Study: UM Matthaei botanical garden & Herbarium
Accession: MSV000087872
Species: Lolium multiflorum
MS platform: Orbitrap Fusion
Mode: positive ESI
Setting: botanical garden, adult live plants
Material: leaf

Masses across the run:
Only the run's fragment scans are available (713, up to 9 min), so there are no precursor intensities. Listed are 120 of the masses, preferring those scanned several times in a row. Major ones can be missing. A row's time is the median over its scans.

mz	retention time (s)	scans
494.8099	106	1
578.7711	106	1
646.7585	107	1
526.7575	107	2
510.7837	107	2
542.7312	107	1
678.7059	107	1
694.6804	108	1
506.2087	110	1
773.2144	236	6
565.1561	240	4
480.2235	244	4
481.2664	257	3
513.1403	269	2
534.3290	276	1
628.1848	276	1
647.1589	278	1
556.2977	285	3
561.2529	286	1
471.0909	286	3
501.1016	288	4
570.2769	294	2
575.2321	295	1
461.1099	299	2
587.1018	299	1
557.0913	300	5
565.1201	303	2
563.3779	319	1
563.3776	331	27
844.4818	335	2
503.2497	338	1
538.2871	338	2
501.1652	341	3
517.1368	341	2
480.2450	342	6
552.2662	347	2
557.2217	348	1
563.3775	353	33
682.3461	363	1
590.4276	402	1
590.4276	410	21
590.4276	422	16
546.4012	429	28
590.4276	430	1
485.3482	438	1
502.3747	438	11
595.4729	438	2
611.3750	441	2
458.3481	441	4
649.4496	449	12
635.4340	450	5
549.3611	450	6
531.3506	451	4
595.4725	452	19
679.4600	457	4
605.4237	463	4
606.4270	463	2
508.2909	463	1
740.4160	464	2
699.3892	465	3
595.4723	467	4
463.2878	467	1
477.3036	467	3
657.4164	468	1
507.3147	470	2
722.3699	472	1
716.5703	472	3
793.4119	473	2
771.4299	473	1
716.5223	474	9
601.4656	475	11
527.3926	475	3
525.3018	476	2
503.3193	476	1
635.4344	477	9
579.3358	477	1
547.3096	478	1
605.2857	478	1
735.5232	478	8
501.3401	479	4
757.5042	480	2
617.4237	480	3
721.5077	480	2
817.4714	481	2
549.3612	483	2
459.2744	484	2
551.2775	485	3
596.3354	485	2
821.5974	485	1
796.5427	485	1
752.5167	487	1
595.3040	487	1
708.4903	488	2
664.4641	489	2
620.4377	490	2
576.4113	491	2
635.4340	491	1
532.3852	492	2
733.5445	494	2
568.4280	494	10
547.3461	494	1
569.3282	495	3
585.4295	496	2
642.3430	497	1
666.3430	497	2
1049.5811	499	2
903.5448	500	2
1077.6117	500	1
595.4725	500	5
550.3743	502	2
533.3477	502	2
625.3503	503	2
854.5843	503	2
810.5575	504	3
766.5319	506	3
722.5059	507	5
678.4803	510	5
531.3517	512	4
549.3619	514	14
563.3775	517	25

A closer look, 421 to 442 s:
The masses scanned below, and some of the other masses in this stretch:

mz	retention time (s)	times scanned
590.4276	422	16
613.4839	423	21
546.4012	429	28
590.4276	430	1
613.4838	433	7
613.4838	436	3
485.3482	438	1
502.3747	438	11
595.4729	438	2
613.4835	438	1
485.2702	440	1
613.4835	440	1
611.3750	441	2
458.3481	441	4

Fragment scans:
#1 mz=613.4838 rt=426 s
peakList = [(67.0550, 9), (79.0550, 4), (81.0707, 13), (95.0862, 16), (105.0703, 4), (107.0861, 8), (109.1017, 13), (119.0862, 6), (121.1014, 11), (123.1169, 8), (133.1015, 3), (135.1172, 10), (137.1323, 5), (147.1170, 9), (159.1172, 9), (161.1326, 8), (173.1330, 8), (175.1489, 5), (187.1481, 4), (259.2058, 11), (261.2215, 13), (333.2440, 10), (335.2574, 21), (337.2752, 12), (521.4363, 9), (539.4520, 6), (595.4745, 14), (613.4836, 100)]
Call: Ion C39H65O5+, likely [M+H]+ of C39H64O5; structure open. (p = 0.96). Likely class: Glycerolipids.
Peak formulas, by exact mass: m/z 613.4836 C39H65O5+ (precursor) | m/z 595.4745 C39H63O4+ (H2O lost) | m/z 521.4363 C36H57O2+ (C3H8O3 lost) | m/z 337.2752 C21H37O3+ | m/z 335.2574 C21H35O3+ | m/z 333.2440 C21H33O3+ | m/z 261.2215 C18H29O+ | m/z 259.2058 C18H27O+ | m/z 187.1481 C14H19+ | m/z 175.1489 C13H19+ | m/z 173.1330 C13H17+ | m/z 161.1326 C12H17+ | m/z 159.1172 C12H15+ | m/z 147.1170 C11H15+ | m/z 137.1323 C10H17+ | m/z 135.1172 C10H15+ | m/z 133.1015 C10H13+ | m/z 123.1169 C9H15+ | m/z 121.1014 C9H13+ | m/z 119.0862 C9H11+ | m/z 109.1017 C8H13+ | m/z 107.0861 C8H11+ | m/z 105.0703 C8H9+ | m/z 95.0862 C7H11+ | m/z 81.0707 C6H9+ | m/z 79.0550 C6H7+ | m/z 67.0550 C5H7+

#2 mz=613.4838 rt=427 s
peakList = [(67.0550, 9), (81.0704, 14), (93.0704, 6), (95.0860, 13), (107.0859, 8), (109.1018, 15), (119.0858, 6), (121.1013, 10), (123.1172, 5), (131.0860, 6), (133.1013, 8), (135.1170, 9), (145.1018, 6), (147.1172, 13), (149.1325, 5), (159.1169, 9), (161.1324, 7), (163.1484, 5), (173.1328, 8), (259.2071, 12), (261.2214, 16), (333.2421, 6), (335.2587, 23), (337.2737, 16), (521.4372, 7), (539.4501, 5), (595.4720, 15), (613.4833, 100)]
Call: Ion C39H65O5+, likely [M+H]+ of C39H64O5; structure open. (p = 0.97). Likely class: Glycerolipids.
Peak formulas, by exact mass: m/z 613.4833 C39H65O5+ (precursor) | m/z 595.4720 C39H63O4+ (H2O lost) | m/z 521.4372 C36H57O2+ (C3H8O3 lost) | m/z 337.2737 C21H37O3+ | m/z 335.2587 C21H35O3+ | m/z 333.2421 C21H33O3+ | m/z 261.2214 C18H29O+ | m/z 259.2071 C18H27O+ | m/z 173.1328 C13H17+ | m/z 163.1484 C12H19+ | m/z 161.1324 C12H17+ | m/z 159.1169 C12H15+ | m/z 149.1325 C11H17+ | m/z 147.1172 C11H15+ | m/z 145.1018 C11H13+ | m/z 135.1170 C10H15+ | m/z 133.1013 C10H13+ | m/z 131.0860 C10H11+ | m/z 123.1172 C9H15+ | m/z 121.1013 C9H13+ | m/z 119.0858 C9H11+ | m/z 109.1018 C8H13+ | m/z 107.0859 C8H11+ | m/z 95.0860 C7H11+ | m/z 93.0704 C7H9+ | m/z 81.0704 C6H9+ | m/z 67.0550 C5H7+

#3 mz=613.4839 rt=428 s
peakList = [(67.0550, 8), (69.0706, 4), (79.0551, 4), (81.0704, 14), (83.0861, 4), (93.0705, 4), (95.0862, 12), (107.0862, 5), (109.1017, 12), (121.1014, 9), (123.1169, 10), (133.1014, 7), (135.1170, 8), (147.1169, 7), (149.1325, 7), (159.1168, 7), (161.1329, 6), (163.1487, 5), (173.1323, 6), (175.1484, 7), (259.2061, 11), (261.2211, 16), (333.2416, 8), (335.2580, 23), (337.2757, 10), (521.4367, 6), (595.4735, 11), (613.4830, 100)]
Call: Ion C39H65O5+, likely [M+H]+ of C39H64O5; structure open. (p = 0.96). Likely class: Glycerolipids.
Peak formulas, by exact mass: m/z 613.4830 C39H65O5+ (precursor) | m/z 595.4735 C39H63O4+ (H2O lost) | m/z 521.4367 C36H57O2+ (C3H8O3 lost) | m/z 337.2757 C21H37O3+ | m/z 335.2580 C21H35O3+ | m/z 333.2416 C21H33O3+ | m/z 261.2211 C18H29O+ | m/z 259.2061 C18H27O+ | m/z 175.1484 C13H19+ | m/z 173.1323 C13H17+ | m/z 163.1487 C12H19+ | m/z 161.1329 C12H17+ | m/z 159.1168 C12H15+ | m/z 149.1325 C11H17+ | m/z 147.1169 C11H15+ | m/z 135.1170 C10H15+ | m/z 133.1014 C10H13+ | m/z 123.1169 C9H15+ | m/z 121.1014 C9H13+ | m/z 109.1017 C8H13+ | m/z 107.0862 C8H11+ | m/z 95.0862 C7H11+ | m/z 93.0705 C7H9+ | m/z 83.0861 C6H11+ | m/z 81.0704 C6H9+ | m/z 79.0551 C6H7+ | m/z 69.0706 C5H9+ | m/z 67.0550 C5H7+

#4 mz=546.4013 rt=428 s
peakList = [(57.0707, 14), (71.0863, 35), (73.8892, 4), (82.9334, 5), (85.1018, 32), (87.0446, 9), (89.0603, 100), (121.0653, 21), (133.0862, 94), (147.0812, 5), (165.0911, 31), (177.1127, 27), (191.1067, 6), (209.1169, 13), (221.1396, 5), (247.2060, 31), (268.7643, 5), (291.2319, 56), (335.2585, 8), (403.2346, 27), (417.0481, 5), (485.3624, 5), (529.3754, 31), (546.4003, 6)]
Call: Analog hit: Nonoxynol-9 | CCCCCCCCCc1ccc(OCCOCCOCCOCCOCCOCCOCCOCCOCCO)cc1 | [M+NH4]+ | delta -88.0524 | -C4H8O2. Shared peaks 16, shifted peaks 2. Likely C29H52O8, observed as [M+NH4]+. The scaffold is a hypothesis.
Peak formulas, by exact mass: m/z 546.4003 C29H56NO8+ (precursor) | m/z 529.3754 C29H53O8+ (NH3 lost) | m/z 403.2346 C20H35O8+ | m/z 291.2319 C19H31O2+ | m/z 247.2060 C17H27O+ | m/z 209.1169 C12H17O3+ | m/z 191.1067 C12H15O2+ | m/z 165.0911 C10H13O2+ | m/z 147.0812 C10H11O+ | m/z 121.0653 C8H9O+ | m/z 87.0446 C4H7O2+ | m/z 85.1018 C6H13+ | m/z 71.0863 C5H11+ | m/z 57.0707 C4H9+

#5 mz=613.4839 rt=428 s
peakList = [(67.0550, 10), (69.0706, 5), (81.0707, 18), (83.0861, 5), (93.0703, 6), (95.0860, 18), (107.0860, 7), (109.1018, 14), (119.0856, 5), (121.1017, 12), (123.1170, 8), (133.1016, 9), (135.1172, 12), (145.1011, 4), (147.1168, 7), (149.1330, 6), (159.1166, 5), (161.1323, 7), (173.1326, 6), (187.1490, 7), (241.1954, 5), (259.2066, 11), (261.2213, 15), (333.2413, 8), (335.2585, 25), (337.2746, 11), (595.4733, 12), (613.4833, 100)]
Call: Ion C39H65O5+, likely [M+H]+ of C39H64O5; structure open. (p = 0.96).
Peak formulas, by exact mass: m/z 613.4833 C39H65O5+ (precursor) | m/z 595.4733 C39H63O4+ (H2O lost) | m/z 337.2746 C21H37O3+ | m/z 335.2585 C21H35O3+ | m/z 333.2413 C21H33O3+ | m/z 261.2213 C18H29O+ | m/z 259.2066 C18H27O+ | m/z 241.1954 C18H25+ | m/z 187.1490 C14H19+ | m/z 173.1326 C13H17+ | m/z 161.1323 C12H17+ | m/z 159.1166 C12H15+ | m/z 149.1330 C11H17+ | m/z 147.1168 C11H15+ | m/z 145.1011 C11H13+ | m/z 135.1172 C10H15+ | m/z 133.1016 C10H13+ | m/z 123.1170 C9H15+ | m/z 121.1017 C9H13+ | m/z 119.0856 C9H11+ | m/z 109.1018 C8H13+ | m/z 107.0860 C8H11+ | m/z 95.0860 C7H11+ | m/z 93.0703 C7H9+ | m/z 83.0861 C6H11+ | m/z 81.0707 C6H9+ | m/z 69.0706 C5H9+ | m/z 67.0550 C5H7+

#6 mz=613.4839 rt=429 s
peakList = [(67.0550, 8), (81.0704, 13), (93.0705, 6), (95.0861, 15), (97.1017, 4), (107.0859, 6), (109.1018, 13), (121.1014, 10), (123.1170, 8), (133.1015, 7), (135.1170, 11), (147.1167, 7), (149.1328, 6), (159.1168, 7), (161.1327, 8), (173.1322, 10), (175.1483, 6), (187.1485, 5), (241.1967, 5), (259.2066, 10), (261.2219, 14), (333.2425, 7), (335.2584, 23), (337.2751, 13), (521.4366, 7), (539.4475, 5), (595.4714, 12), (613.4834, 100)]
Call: Ion C39H65O5+, likely [M+H]+ of C39H64O5; structure open. (p = 0.97). Likely class: Glycerolipids.
Peak formulas, by exact mass: m/z 613.4834 C39H65O5+ (precursor) | m/z 595.4714 C39H63O4+ (H2O lost) | m/z 539.4475 C36H59O3+ (C3H6O2 lost) | m/z 521.4366 C36H57O2+ (C3H8O3 lost) | m/z 337.2751 C21H37O3+ | m/z 335.2584 C21H35O3+ | m/z 333.2425 C21H33O3+ | m/z 261.2219 C18H29O+ | m/z 259.2066 C18H27O+ | m/z 187.1485 C14H19+ | m/z 175.1483 C13H19+ | m/z 173.1322 C13H17+ | m/z 161.1327 C12H17+ | m/z 159.1168 C12H15+ | m/z 149.1328 C11H17+ | m/z 147.1167 C11H15+ | m/z 135.1170 C10H15+ | m/z 133.1015 C10H13+ | m/z 123.1170 C9H15+ | m/z 121.1014 C9H13+ | m/z 109.1018 C8H13+ | m/z 107.0859 C8H11+ | m/z 97.1017 C7H13+ | m/z 95.0861 C7H11+ | m/z 93.0705 C7H9+ | m/z 81.0704 C6H9+ | m/z 67.0550 C5H7+

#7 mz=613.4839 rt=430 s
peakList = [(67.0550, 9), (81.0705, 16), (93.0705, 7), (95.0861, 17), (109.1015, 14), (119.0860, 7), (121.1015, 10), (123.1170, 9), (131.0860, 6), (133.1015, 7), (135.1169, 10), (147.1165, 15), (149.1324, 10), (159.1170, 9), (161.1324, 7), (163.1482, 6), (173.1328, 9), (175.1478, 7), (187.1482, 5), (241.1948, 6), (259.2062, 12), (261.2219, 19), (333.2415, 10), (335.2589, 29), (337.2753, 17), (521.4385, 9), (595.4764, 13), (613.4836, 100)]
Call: Ion C39H65O5+, likely [M+H]+ of C39H64O5; structure open. (p = 0.97). Likely class: Glycerolipids.
Peak formulas, by exact mass: m/z 613.4836 C39H65O5+ (precursor) | m/z 521.4385 C36H57O2+ (C3H8O3 lost) | m/z 337.2753 C21H37O3+ | m/z 335.2589 C21H35O3+ | m/z 333.2415 C21H33O3+ | m/z 261.2219 C18H29O+ | m/z 259.2062 C18H27O+ | m/z 241.1948 C18H25+ | m/z 187.1482 C14H19+ | m/z 175.1478 C13H19+ | m/z 173.1328 C13H17+ | m/z 163.1482 C12H19+ | m/z 161.1324 C12H17+ | m/z 159.1170 C12H15+ | m/z 149.1324 C11H17+ | m/z 147.1165 C11H15+ | m/z 135.1169 C10H15+ | m/z 133.1015 C10H13+ | m/z 131.0860 C10H11+ | m/z 123.1170 C9H15+ | m/z 121.1015 C9H13+ | m/z 119.0860 C9H11+ | m/z 109.1015 C8H13+ | m/z 95.0861 C7H11+ | m/z 93.0705 C7H9+ | m/z 81.0705 C6H9+ | m/z 67.0550 C5H7+

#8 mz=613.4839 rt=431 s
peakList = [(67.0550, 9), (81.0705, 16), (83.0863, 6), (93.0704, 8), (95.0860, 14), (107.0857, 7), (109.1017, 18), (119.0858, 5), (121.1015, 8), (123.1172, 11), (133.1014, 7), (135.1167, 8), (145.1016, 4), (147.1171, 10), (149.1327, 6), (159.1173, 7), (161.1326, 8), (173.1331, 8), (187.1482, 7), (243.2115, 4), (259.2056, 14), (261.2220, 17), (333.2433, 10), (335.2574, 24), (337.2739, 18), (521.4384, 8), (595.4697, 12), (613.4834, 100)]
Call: Ion C39H65O5+, likely [M+H]+ of C39H64O5; structure open. (p = 0.98).
Peak formulas, by exact mass: m/z 613.4834 C39H65O5+ (precursor) | m/z 595.4697 C39H63O4+ (H2O lost) | m/z 521.4384 C36H57O2+ (C3H8O3 lost) | m/z 337.2739 C21H37O3+ | m/z 335.2574 C21H35O3+ | m/z 333.2433 C21H33O3+ | m/z 261.2220 C18H29O+ | m/z 259.2056 C18H27O+ | m/z 243.2115 C18H27+ | m/z 187.1482 C14H19+ | m/z 173.1331 C13H17+ | m/z 161.1326 C12H17+ | m/z 159.1173 C12H15+ | m/z 149.1327 C11H17+ | m/z 147.1171 C11H15+ | m/z 145.1016 C11H13+ | m/z 135.1167 C10H15+ | m/z 133.1014 C10H13+ | m/z 123.1172 C9H15+ | m/z 121.1015 C9H13+ | m/z 119.0858 C9H11+ | m/z 109.1017 C8H13+ | m/z 107.0857 C8H11+ | m/z 95.0860 C7H11+ | m/z 93.0704 C7H9+ | m/z 83.0863 C6H11+ | m/z 81.0705 C6H9+ | m/z 67.0550 C5H7+

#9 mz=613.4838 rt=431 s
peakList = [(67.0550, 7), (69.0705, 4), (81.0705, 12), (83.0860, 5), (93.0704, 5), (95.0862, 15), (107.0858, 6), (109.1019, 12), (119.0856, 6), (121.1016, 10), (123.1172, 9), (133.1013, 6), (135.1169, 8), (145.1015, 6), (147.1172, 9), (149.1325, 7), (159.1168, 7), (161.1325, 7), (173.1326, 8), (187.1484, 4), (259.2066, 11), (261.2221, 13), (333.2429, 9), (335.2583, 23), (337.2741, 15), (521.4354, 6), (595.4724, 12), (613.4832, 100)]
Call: Ion C39H65O5+, likely [M+H]+ of C39H64O5; structure open. (p = 0.98). Likely class: Glycerolipids.
Peak formulas, by exact mass: m/z 613.4832 C39H65O5+ (precursor) | m/z 595.4724 C39H63O4+ (H2O lost) | m/z 521.4354 C36H57O2+ (C3H8O3 lost) | m/z 337.2741 C21H37O3+ | m/z 335.2583 C21H35O3+ | m/z 333.2429 C21H33O3+ | m/z 261.2221 C18H29O+ | m/z 259.2066 C18H27O+ | m/z 187.1484 C14H19+ | m/z 173.1326 C13H17+ | m/z 161.1325 C12H17+ | m/z 159.1168 C12H15+ | m/z 149.1325 C11H17+ | m/z 147.1172 C11H15+ | m/z 145.1015 C11H13+ | m/z 135.1169 C10H15+ | m/z 133.1013 C10H13+ | m/z 123.1172 C9H15+ | m/z 121.1016 C9H13+ | m/z 119.0856 C9H11+ | m/z 109.1019 C8H13+ | m/z 107.0858 C8H11+ | m/z 95.0862 C7H11+ | m/z 93.0704 C7H9+ | m/z 83.0860 C6H11+ | m/z 81.0705 C6H9+ | m/z 69.0705 C5H9+ | m/z 67.0550 C5H7+

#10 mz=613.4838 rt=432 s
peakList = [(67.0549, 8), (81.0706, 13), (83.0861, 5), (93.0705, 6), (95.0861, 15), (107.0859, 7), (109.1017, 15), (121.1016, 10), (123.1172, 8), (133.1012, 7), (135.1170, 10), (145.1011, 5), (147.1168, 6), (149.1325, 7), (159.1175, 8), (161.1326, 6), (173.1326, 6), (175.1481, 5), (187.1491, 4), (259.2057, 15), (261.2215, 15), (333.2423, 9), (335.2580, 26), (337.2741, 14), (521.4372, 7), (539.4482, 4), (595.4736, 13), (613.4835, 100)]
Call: Ion C39H65O5+, likely [M+H]+ of C39H64O5; structure open. (p = 0.98). Likely class: Glycerolipids.
Peak formulas, by exact mass: m/z 613.4835 C39H65O5+ (precursor) | m/z 595.4736 C39H63O4+ (H2O lost) | m/z 539.4482 C36H59O3+ (C3H6O2 lost) | m/z 521.4372 C36H57O2+ (C3H8O3 lost) | m/z 337.2741 C21H37O3+ | m/z 335.2580 C21H35O3+ | m/z 333.2423 C21H33O3+ | m/z 261.2215 C18H29O+ | m/z 259.2057 C18H27O+ | m/z 187.1491 C14H19+ | m/z 175.1481 C13H19+ | m/z 173.1326 C13H17+ | m/z 161.1326 C12H17+ | m/z 159.1175 C12H15+ | m/z 149.1325 C11H17+ | m/z 147.1168 C11H15+ | m/z 145.1011 C11H13+ | m/z 135.1170 C10H15+ | m/z 133.1012 C10H13+ | m/z 123.1172 C9H15+ | m/z 121.1016 C9H13+ | m/z 109.1017 C8H13+ | m/z 107.0859 C8H11+ | m/z 95.0861 C7H11+ | m/z 93.0705 C7H9+ | m/z 83.0861 C6H11+ | m/z 81.0706 C6H9+ | m/z 67.0549 C5H7+

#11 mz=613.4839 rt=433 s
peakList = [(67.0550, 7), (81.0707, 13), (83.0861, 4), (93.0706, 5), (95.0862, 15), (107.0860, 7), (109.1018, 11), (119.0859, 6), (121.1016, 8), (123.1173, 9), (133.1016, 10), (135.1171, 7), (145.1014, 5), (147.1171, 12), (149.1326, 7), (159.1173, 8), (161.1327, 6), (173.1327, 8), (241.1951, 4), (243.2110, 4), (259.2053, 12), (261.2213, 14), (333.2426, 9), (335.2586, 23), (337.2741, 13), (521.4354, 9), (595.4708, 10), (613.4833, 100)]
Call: Ion C39H65O5+, likely [M+H]+ of C39H64O5; structure open. (p = 0.97). Likely class: Glycerolipids.
Peak formulas, by exact mass: m/z 613.4833 C39H65O5+ (precursor) | m/z 595.4708 C39H63O4+ (H2O lost) | m/z 521.4354 C36H57O2+ (C3H8O3 lost) | m/z 337.2741 C21H37O3+ | m/z 335.2586 C21H35O3+ | m/z 333.2426 C21H33O3+ | m/z 261.2213 C18H29O+ | m/z 259.2053 C18H27O+ | m/z 243.2110 C18H27+ | m/z 241.1951 C18H25+ | m/z 173.1327 C13H17+ | m/z 161.1327 C12H17+ | m/z 159.1173 C12H15+ | m/z 149.1326 C11H17+ | m/z 147.1171 C11H15+ | m/z 145.1014 C11H13+ | m/z 135.1171 C10H15+ | m/z 133.1016 C10H13+ | m/z 123.1173 C9H15+ | m/z 121.1016 C9H13+ | m/z 119.0859 C9H11+ | m/z 109.1018 C8H13+ | m/z 107.0860 C8H11+ | m/z 95.0862 C7H11+ | m/z 93.0706 C7H9+ | m/z 83.0861 C6H11+ | m/z 81.0707 C6H9+ | m/z 67.0550 C5H7+

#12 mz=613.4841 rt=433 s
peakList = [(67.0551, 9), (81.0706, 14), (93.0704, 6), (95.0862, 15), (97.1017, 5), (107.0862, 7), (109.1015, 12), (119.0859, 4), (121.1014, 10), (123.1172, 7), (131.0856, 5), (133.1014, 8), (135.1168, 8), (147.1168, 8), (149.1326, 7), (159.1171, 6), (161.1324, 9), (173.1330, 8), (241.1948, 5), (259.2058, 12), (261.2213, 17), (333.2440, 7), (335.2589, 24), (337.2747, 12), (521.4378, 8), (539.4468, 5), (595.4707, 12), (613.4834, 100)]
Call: Ion C39H65O5+, likely [M+H]+ of C39H64O5; structure open. (p = 0.98). Likely class: Glycerolipids.
Peak formulas, by exact mass: m/z 613.4834 C39H65O5+ (precursor) | m/z 595.4707 C39H63O4+ (H2O lost) | m/z 539.4468 C36H59O3+ (C3H6O2 lost) | m/z 521.4378 C36H57O2+ (C3H8O3 lost) | m/z 337.2747 C21H37O3+ | m/z 335.2589 C21H35O3+ | m/z 333.2440 C21H33O3+ | m/z 261.2213 C18H29O+ | m/z 259.2058 C18H27O+ | m/z 241.1948 C18H25+ | m/z 173.1330 C13H17+ | m/z 161.1324 C12H17+ | m/z 159.1171 C12H15+ | m/z 149.1326 C11H17+ | m/z 147.1168 C11H15+ | m/z 135.1168 C10H15+ | m/z 133.1014 C10H13+ | m/z 131.0856 C10H11+ | m/z 123.1172 C9H15+ | m/z 121.1014 C9H13+ | m/z 119.0859 C9H11+ | m/z 109.1015 C8H13+ | m/z 107.0862 C8H11+ | m/z 97.1017 C7H13+ | m/z 95.0862 C7H11+ | m/z 93.0704 C7H9+ | m/z 81.0706 C6H9+ | m/z 67.0551 C5H7+

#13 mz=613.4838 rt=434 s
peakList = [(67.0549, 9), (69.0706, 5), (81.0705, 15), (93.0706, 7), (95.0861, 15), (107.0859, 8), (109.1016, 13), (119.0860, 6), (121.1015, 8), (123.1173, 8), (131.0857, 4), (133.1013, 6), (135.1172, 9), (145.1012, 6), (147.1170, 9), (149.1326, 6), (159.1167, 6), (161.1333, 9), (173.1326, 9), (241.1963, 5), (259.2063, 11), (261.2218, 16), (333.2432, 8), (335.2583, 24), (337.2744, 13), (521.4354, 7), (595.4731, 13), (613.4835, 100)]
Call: Ion C39H65O5+, likely [M+H]+ of C39H64O5; structure open. (p = 0.98). Likely class: Glycerolipids.
Peak formulas, by exact mass: m/z 613.4835 C39H65O5+ (precursor) | m/z 595.4731 C39H63O4+ (H2O lost) | m/z 521.4354 C36H57O2+ (C3H8O3 lost) | m/z 337.2744 C21H37O3+ | m/z 335.2583 C21H35O3+ | m/z 333.2432 C21H33O3+ | m/z 261.2218 C18H29O+ | m/z 259.2063 C18H27O+ | m/z 241.1963 C18H25+ | m/z 173.1326 C13H17+ | m/z 161.1333 C12H17+ | m/z 159.1167 C12H15+ | m/z 149.1326 C11H17+ | m/z 147.1170 C11H15+ | m/z 145.1012 C11H13+ | m/z 135.1172 C10H15+ | m/z 133.1013 C10H13+ | m/z 131.0857 C10H11+ | m/z 123.1173 C9H15+ | m/z 121.1015 C9H13+ | m/z 119.0860 C9H11+ | m/z 109.1016 C8H13+ | m/z 107.0859 C8H11+ | m/z 95.0861 C7H11+ | m/z 93.0706 C7H9+ | m/z 81.0705 C6H9+ | m/z 69.0706 C5H9+ | m/z 67.0549 C5H7+

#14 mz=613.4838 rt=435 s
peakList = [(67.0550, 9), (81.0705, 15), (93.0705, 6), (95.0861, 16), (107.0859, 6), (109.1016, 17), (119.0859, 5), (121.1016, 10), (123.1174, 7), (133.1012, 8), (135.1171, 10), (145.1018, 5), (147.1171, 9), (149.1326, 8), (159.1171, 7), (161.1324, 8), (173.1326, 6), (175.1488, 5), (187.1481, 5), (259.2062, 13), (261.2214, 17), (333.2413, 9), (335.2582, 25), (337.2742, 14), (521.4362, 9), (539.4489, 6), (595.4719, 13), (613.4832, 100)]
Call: Ion C39H65O5+, likely [M+H]+ of C39H64O5; structure open. (p = 0.98). Likely class: Glycerolipids.
Peak formulas, by exact mass: m/z 613.4832 C39H65O5+ (precursor) | m/z 595.4719 C39H63O4+ (H2O lost) | m/z 539.4489 C36H59O3+ (C3H6O2 lost) | m/z 521.4362 C36H57O2+ (C3H8O3 lost) | m/z 337.2742 C21H37O3+ | m/z 335.2582 C21H35O3+ | m/z 333.2413 C21H33O3+ | m/z 261.2214 C18H29O+ | m/z 259.2062 C18H27O+ | m/z 187.1481 C14H19+ | m/z 175.1488 C13H19+ | m/z 173.1326 C13H17+ | m/z 161.1324 C12H17+ | m/z 159.1171 C12H15+ | m/z 149.1326 C11H17+ | m/z 147.1171 C11H15+ | m/z 145.1018 C11H13+ | m/z 135.1171 C10H15+ | m/z 133.1012 C10H13+ | m/z 123.1174 C9H15+ | m/z 121.1016 C9H13+ | m/z 119.0859 C9H11+ | m/z 109.1016 C8H13+ | m/z 107.0859 C8H11+ | m/z 95.0861 C7H11+ | m/z 93.0705 C7H9+ | m/z 81.0705 C6H9+ | m/z 67.0550 C5H7+

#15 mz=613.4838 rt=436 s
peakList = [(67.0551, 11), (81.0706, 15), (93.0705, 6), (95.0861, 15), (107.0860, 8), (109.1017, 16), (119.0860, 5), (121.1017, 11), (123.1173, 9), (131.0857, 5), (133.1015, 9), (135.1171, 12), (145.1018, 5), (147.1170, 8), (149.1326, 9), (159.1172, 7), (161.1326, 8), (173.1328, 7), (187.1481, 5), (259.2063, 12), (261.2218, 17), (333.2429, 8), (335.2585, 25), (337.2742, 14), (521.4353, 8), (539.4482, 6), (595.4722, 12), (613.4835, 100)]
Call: Ion C39H65O5+, likely [M+H]+ of C39H64O5; structure open. (p = 0.98). Likely class: Glycerolipids.
Peak formulas, by exact mass: m/z 613.4835 C39H65O5+ (precursor) | m/z 595.4722 C39H63O4+ (H2O lost) | m/z 539.4482 C36H59O3+ (C3H6O2 lost) | m/z 521.4353 C36H57O2+ (C3H8O3 lost) | m/z 337.2742 C21H37O3+ | m/z 335.2585 C21H35O3+ | m/z 333.2429 C21H33O3+ | m/z 261.2218 C18H29O+ | m/z 259.2063 C18H27O+ | m/z 187.1481 C14H19+ | m/z 173.1328 C13H17+ | m/z 161.1326 C12H17+ | m/z 159.1172 C12H15+ | m/z 149.1326 C11H17+ | m/z 147.1170 C11H15+ | m/z 145.1018 C11H13+ | m/z 135.1171 C10H15+ | m/z 133.1015 C10H13+ | m/z 131.0857 C10H11+ | m/z 123.1173 C9H15+ | m/z 121.1017 C9H13+ | m/z 119.0860 C9H11+ | m/z 109.1017 C8H13+ | m/z 107.0860 C8H11+ | m/z 95.0861 C7H11+ | m/z 93.0705 C7H9+ | m/z 81.0706 C6H9+ | m/z 67.0551 C5H7+

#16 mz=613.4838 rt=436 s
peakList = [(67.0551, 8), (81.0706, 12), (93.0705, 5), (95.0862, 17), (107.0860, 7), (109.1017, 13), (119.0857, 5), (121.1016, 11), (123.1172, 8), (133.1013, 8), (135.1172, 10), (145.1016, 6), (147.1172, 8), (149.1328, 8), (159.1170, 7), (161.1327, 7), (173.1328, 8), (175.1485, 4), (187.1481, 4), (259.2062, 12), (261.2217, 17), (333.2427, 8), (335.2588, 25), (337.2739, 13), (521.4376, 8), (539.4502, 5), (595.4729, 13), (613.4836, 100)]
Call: Ion C39H65O5+, likely [M+H]+ of C39H64O5; structure open. (p = 0.98). Likely class: Glycerolipids.
Peak formulas, by exact mass: m/z 613.4836 C39H65O5+ (precursor) | m/z 595.4729 C39H63O4+ (H2O lost) | m/z 521.4376 C36H57O2+ (C3H8O3 lost) | m/z 337.2739 C21H37O3+ | m/z 335.2588 C21H35O3+ | m/z 333.2427 C21H33O3+ | m/z 261.2217 C18H29O+ | m/z 259.2062 C18H27O+ | m/z 187.1481 C14H19+ | m/z 175.1485 C13H19+ | m/z 173.1328 C13H17+ | m/z 161.1327 C12H17+ | m/z 159.1170 C12H15+ | m/z 149.1328 C11H17+ | m/z 147.1172 C11H15+ | m/z 145.1016 C11H13+ | m/z 135.1172 C10H15+ | m/z 133.1013 C10H13+ | m/z 123.1172 C9H15+ | m/z 121.1016 C9H13+ | m/z 119.0857 C9H11+ | m/z 109.1017 C8H13+ | m/z 107.0860 C8H11+ | m/z 95.0862 C7H11+ | m/z 93.0705 C7H9+ | m/z 81.0706 C6H9+ | m/z 67.0551 C5H7+

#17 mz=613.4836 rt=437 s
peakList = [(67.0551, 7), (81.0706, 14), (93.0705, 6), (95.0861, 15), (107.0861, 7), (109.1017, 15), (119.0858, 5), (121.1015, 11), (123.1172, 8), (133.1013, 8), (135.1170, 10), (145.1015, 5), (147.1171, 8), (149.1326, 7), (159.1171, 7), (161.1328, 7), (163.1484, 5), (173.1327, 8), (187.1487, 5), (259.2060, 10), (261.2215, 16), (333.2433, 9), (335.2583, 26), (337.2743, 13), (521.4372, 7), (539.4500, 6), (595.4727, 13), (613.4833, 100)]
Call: Ion C39H65O5+, likely [M+H]+ of C39H64O5; structure open. (p = 0.98).
Peak formulas, by exact mass: m/z 613.4833 C39H65O5+ (precursor) | m/z 595.4727 C39H63O4+ (H2O lost) | m/z 521.4372 C36H57O2+ (C3H8O3 lost) | m/z 337.2743 C21H37O3+ | m/z 335.2583 C21H35O3+ | m/z 333.2433 C21H33O3+ | m/z 261.2215 C18H29O+ | m/z 259.2060 C18H27O+ | m/z 187.1487 C14H19+ | m/z 173.1327 C13H17+ | m/z 163.1484 C12H19+ | m/z 161.1328 C12H17+ | m/z 159.1171 C12H15+ | m/z 149.1326 C11H17+ | m/z 147.1171 C11H15+ | m/z 145.1015 C11H13+ | m/z 135.1170 C10H15+ | m/z 133.1013 C10H13+ | m/z 123.1172 C9H15+ | m/z 121.1015 C9H13+ | m/z 119.0858 C9H11+ | m/z 109.1017 C8H13+ | m/z 107.0861 C8H11+ | m/z 95.0861 C7H11+ | m/z 93.0705 C7H9+ | m/z 81.0706 C6H9+ | m/z 67.0551 C5H7+

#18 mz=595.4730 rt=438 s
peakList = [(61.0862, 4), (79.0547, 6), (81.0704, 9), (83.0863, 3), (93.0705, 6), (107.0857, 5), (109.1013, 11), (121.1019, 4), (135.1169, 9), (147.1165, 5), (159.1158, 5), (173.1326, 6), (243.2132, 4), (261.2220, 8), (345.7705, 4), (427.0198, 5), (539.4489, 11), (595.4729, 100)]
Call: Ion C39H63O4+, likely [M+H-H2O]+ of C39H64O5; structure open. (p = 0.98).
Peak formulas, by exact mass: m/z 595.4729 C39H63O4+ (precursor) | m/z 539.4489 C36H59O3+ (C3H4O lost) | m/z 261.2220 C18H29O+ | m/z 173.1326 C13H17+ | m/z 147.1165 C11H15+ | m/z 135.1169 C10H15+ | m/z 121.1019 C9H13+ | m/z 109.1013 C8H13+ | m/z 107.0857 C8H11+ | m/z 93.0705 C7H9+ | m/z 83.0863 C6H11+ | m/z 81.0704 C6H9+ | m/z 79.0547 C6H7+

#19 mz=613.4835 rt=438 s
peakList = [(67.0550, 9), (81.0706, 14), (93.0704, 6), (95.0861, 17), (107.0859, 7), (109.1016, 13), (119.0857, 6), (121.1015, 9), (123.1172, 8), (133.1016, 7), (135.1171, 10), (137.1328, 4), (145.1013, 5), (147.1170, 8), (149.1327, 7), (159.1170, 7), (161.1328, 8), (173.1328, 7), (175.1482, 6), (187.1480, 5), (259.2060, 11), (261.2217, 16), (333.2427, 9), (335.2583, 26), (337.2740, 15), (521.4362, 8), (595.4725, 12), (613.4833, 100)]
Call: Ion C39H65O5+, likely [M+H]+ of C39H64O5; structure open. (p = 0.98).
Peak formulas, by exact mass: m/z 613.4833 C39H65O5+ (precursor) | m/z 595.4725 C39H63O4+ (H2O lost) | m/z 521.4362 C36H57O2+ (C3H8O3 lost) | m/z 337.2740 C21H37O3+ | m/z 335.2583 C21H35O3+ | m/z 333.2427 C21H33O3+ | m/z 261.2217 C18H29O+ | m/z 259.2060 C18H27O+ | m/z 187.1480 C14H19+ | m/z 175.1482 C13H19+ | m/z 173.1328 C13H17+ | m/z 161.1328 C12H17+ | m/z 159.1170 C12H15+ | m/z 149.1327 C11H17+ | m/z 147.1170 C11H15+ | m/z 145.1013 C11H13+ | m/z 137.1328 C10H17+ | m/z 135.1171 C10H15+ | m/z 133.1016 C10H13+ | m/z 123.1172 C9H15+ | m/z 121.1015 C9H13+ | m/z 119.0857 C9H11+ | m/z 109.1016 C8H13+ | m/z 107.0859 C8H11+ | m/z 95.0861 C7H11+ | m/z 93.0704 C7H9+ | m/z 81.0706 C6H9+ | m/z 67.0550 C5H7+

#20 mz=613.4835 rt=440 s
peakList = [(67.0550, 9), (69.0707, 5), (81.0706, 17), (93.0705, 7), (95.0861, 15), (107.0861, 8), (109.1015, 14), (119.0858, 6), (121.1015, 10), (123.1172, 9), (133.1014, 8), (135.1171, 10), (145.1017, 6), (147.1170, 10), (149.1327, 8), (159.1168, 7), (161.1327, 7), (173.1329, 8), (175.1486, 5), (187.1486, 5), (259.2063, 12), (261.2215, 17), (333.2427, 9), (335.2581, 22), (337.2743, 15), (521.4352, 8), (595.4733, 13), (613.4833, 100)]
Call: Ion C39H65O5+, likely [M+H]+ of C39H64O5; structure open. (p = 0.98). Likely class: Glycerolipids.
Peak formulas, by exact mass: m/z 613.4833 C39H65O5+ (precursor) | m/z 595.4733 C39H63O4+ (H2O lost) | m/z 521.4352 C36H57O2+ (C3H8O3 lost) | m/z 337.2743 C21H37O3+ | m/z 335.2581 C21H35O3+ | m/z 333.2427 C21H33O3+ | m/z 261.2215 C18H29O+ | m/z 259.2063 C18H27O+ | m/z 187.1486 C14H19+ | m/z 175.1486 C13H19+ | m/z 173.1329 C13H17+ | m/z 161.1327 C12H17+ | m/z 159.1168 C12H15+ | m/z 149.1327 C11H17+ | m/z 147.1170 C11H15+ | m/z 145.1017 C11H13+ | m/z 135.1171 C10H15+ | m/z 133.1014 C10H13+ | m/z 123.1172 C9H15+ | m/z 121.1015 C9H13+ | m/z 119.0858 C9H11+ | m/z 109.1015 C8H13+ | m/z 107.0861 C8H11+ | m/z 95.0861 C7H11+ | m/z 93.0705 C7H9+ | m/z 81.0706 C6H9+ | m/z 69.0707 C5H9+ | m/z 67.0550 C5H7+

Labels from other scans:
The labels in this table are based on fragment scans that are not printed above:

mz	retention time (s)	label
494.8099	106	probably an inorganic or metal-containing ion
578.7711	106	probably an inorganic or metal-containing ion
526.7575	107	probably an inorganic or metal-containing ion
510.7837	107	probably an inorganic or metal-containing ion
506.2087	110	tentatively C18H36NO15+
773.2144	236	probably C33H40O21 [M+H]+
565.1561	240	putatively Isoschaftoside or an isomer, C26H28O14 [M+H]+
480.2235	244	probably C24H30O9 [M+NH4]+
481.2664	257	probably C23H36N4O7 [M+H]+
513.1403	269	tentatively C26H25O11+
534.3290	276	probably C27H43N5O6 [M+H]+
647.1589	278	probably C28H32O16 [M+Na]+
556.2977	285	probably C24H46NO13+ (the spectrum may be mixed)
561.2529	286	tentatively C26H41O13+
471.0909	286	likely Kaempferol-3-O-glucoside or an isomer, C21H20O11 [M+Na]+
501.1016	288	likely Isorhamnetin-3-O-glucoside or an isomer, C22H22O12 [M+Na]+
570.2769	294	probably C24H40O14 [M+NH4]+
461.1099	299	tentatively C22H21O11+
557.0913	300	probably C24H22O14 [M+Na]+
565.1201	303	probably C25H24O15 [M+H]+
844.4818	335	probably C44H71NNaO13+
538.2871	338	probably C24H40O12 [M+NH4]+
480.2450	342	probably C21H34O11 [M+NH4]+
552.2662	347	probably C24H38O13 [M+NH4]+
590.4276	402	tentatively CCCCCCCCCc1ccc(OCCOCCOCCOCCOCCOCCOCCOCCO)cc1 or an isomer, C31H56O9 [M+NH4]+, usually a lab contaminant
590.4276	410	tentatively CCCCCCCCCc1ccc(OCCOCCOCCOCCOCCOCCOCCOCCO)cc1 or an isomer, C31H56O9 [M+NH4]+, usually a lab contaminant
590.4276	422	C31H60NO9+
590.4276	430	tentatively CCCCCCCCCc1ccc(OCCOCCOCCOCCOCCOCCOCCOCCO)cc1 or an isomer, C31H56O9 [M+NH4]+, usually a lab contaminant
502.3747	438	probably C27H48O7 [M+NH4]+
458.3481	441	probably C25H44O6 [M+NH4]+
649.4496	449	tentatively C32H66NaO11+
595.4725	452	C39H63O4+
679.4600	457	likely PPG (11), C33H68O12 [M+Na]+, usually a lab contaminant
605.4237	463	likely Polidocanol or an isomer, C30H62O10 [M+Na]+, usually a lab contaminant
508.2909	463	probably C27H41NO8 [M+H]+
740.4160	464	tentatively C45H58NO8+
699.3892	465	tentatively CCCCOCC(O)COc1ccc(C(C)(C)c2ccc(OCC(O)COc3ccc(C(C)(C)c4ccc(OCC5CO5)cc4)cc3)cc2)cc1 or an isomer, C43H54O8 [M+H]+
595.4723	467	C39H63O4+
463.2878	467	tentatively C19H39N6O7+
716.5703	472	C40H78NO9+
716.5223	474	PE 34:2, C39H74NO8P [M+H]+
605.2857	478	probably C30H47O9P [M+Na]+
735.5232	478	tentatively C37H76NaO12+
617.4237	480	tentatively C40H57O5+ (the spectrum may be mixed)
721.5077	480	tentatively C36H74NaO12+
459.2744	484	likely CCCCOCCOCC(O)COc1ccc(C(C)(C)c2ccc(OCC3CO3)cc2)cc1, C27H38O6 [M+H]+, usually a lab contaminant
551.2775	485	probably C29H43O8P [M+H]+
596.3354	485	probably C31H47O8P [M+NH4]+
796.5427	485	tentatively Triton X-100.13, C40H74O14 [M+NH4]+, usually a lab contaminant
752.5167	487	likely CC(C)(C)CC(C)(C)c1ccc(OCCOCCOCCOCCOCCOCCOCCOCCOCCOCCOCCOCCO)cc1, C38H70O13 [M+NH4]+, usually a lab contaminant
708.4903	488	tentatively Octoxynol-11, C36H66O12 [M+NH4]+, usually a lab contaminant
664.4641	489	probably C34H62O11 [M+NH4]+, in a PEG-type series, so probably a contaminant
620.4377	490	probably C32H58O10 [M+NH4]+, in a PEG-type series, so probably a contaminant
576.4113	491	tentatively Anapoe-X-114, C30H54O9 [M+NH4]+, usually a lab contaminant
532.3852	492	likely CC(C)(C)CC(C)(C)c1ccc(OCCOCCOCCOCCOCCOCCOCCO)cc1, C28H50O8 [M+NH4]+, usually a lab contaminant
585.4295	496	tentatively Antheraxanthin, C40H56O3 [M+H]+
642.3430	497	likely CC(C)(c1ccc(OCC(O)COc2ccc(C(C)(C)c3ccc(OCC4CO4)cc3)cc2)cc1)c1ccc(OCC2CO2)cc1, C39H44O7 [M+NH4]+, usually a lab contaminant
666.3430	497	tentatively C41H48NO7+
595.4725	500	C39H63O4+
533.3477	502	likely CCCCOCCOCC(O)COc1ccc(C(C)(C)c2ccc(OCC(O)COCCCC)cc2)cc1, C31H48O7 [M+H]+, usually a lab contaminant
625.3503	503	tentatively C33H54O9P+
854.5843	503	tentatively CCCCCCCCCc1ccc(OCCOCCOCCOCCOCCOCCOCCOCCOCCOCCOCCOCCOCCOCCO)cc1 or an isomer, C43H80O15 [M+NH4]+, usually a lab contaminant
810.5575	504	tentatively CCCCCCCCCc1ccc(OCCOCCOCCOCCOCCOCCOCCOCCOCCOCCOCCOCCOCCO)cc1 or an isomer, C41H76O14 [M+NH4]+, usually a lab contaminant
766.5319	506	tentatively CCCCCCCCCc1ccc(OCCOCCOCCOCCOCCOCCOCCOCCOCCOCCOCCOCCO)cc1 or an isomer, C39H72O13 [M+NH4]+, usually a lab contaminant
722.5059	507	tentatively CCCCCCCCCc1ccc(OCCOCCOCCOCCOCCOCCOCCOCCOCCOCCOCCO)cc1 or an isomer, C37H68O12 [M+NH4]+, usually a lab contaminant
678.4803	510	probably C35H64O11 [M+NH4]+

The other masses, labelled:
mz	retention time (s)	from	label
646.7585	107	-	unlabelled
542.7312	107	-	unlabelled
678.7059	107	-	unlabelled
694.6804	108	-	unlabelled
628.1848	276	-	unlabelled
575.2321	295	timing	probably [M+Na]+ of the molecule that gives 570.2769 (C24H40O14)
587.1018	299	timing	probably [M+Na]+ of the molecule that gives 565.1201 (C25H24O15)
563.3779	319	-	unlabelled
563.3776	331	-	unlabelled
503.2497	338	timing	probably [M+H-H2O]+ of the molecule that gives 538.2871 (C24H40O12)
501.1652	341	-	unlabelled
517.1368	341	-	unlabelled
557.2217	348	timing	probably [M+Na]+ of the molecule that gives 552.2662 (C24H38O13)
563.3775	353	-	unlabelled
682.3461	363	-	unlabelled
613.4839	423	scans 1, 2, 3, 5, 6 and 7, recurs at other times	probably C39H64O5 [M+H]+ (perhaps background, or a peak's tail)
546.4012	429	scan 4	probably C29H52O8 [M+NH4]+
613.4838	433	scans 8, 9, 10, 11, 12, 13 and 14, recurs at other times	probably C39H64O5 [M+H]+ (perhaps background, or a peak's tail)
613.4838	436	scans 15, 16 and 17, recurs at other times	probably C39H64O5 [M+H]+ (perhaps background, or a peak's tail)
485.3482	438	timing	probably [M+H]+ of the molecule that gives 502.3747 (C27H48O7)
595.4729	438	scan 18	probably C39H64O5 [M+H-H2O]+
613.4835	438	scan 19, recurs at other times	probably C39H64O5 [M+H]+ (perhaps background, or a peak's tail)
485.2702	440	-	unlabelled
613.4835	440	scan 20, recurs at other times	probably C39H64O5 [M+H]+ (perhaps background, or a peak's tail)
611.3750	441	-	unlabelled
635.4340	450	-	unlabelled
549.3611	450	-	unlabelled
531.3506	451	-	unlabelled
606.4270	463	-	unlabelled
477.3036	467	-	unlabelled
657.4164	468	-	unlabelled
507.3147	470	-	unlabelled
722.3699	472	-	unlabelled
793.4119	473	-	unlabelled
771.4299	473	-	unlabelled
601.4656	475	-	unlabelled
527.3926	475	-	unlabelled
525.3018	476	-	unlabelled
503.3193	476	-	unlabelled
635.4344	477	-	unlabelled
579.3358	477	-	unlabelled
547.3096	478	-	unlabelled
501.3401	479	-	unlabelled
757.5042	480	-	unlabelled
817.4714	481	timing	probably [M+K]+ of the molecule that gives 796.5427 (tentatively Triton X-100.13), usually a lab contaminant
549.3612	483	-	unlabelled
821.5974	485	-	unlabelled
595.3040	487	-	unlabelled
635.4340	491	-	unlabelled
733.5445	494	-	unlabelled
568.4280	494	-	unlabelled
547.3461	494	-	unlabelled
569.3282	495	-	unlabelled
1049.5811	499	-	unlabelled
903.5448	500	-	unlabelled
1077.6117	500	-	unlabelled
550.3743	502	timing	probably [M+NH4]+ of the molecule that gives 533.3477 (C31H48O7), usually a lab contaminant
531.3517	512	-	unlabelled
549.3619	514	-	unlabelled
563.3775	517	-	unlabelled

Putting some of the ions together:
- At 294 s, 2 masses probably come from one molecule, C24H40O14: 570.2769 [M+NH4]+ and 575.2321 [M+Na]+.
- At 303 s, 2 masses probably come from one molecule, C25H24O15: 565.1201 [M+H]+ and 587.1018 [M+Na]+.
- At 338 s, 2 masses probably come from one molecule, C24H40O12: 538.2871 [M+NH4]+ and 503.2497 [M+H-H2O]+.
- At 347 s, 2 masses probably come from one molecule, C24H38O13: 552.2662 [M+NH4]+ and 557.2217 [M+Na]+.
- At 438 s, 2 masses probably come from one molecule, C27H48O7: 502.3747 [M+NH4]+ and 485.3482 [M+H]+.
- At 485 s, 2 masses probably come from one molecule, tentatively Triton X-100.13 (C40H74O14), usually a lab contaminant: 796.5427 [M+NH4]+ and 817.4714 [M+K]+.
- At 502 s, 2 masses probably come from one molecule, likely CCCCOCCOCC(O)COc1ccc(C(C)(C)c2ccc(OCC(O)COCCCC)cc2)cc1 (C31H48O7), usually a lab contaminant: 533.3477 [M+H]+ and 550.3743 [M+NH4]+.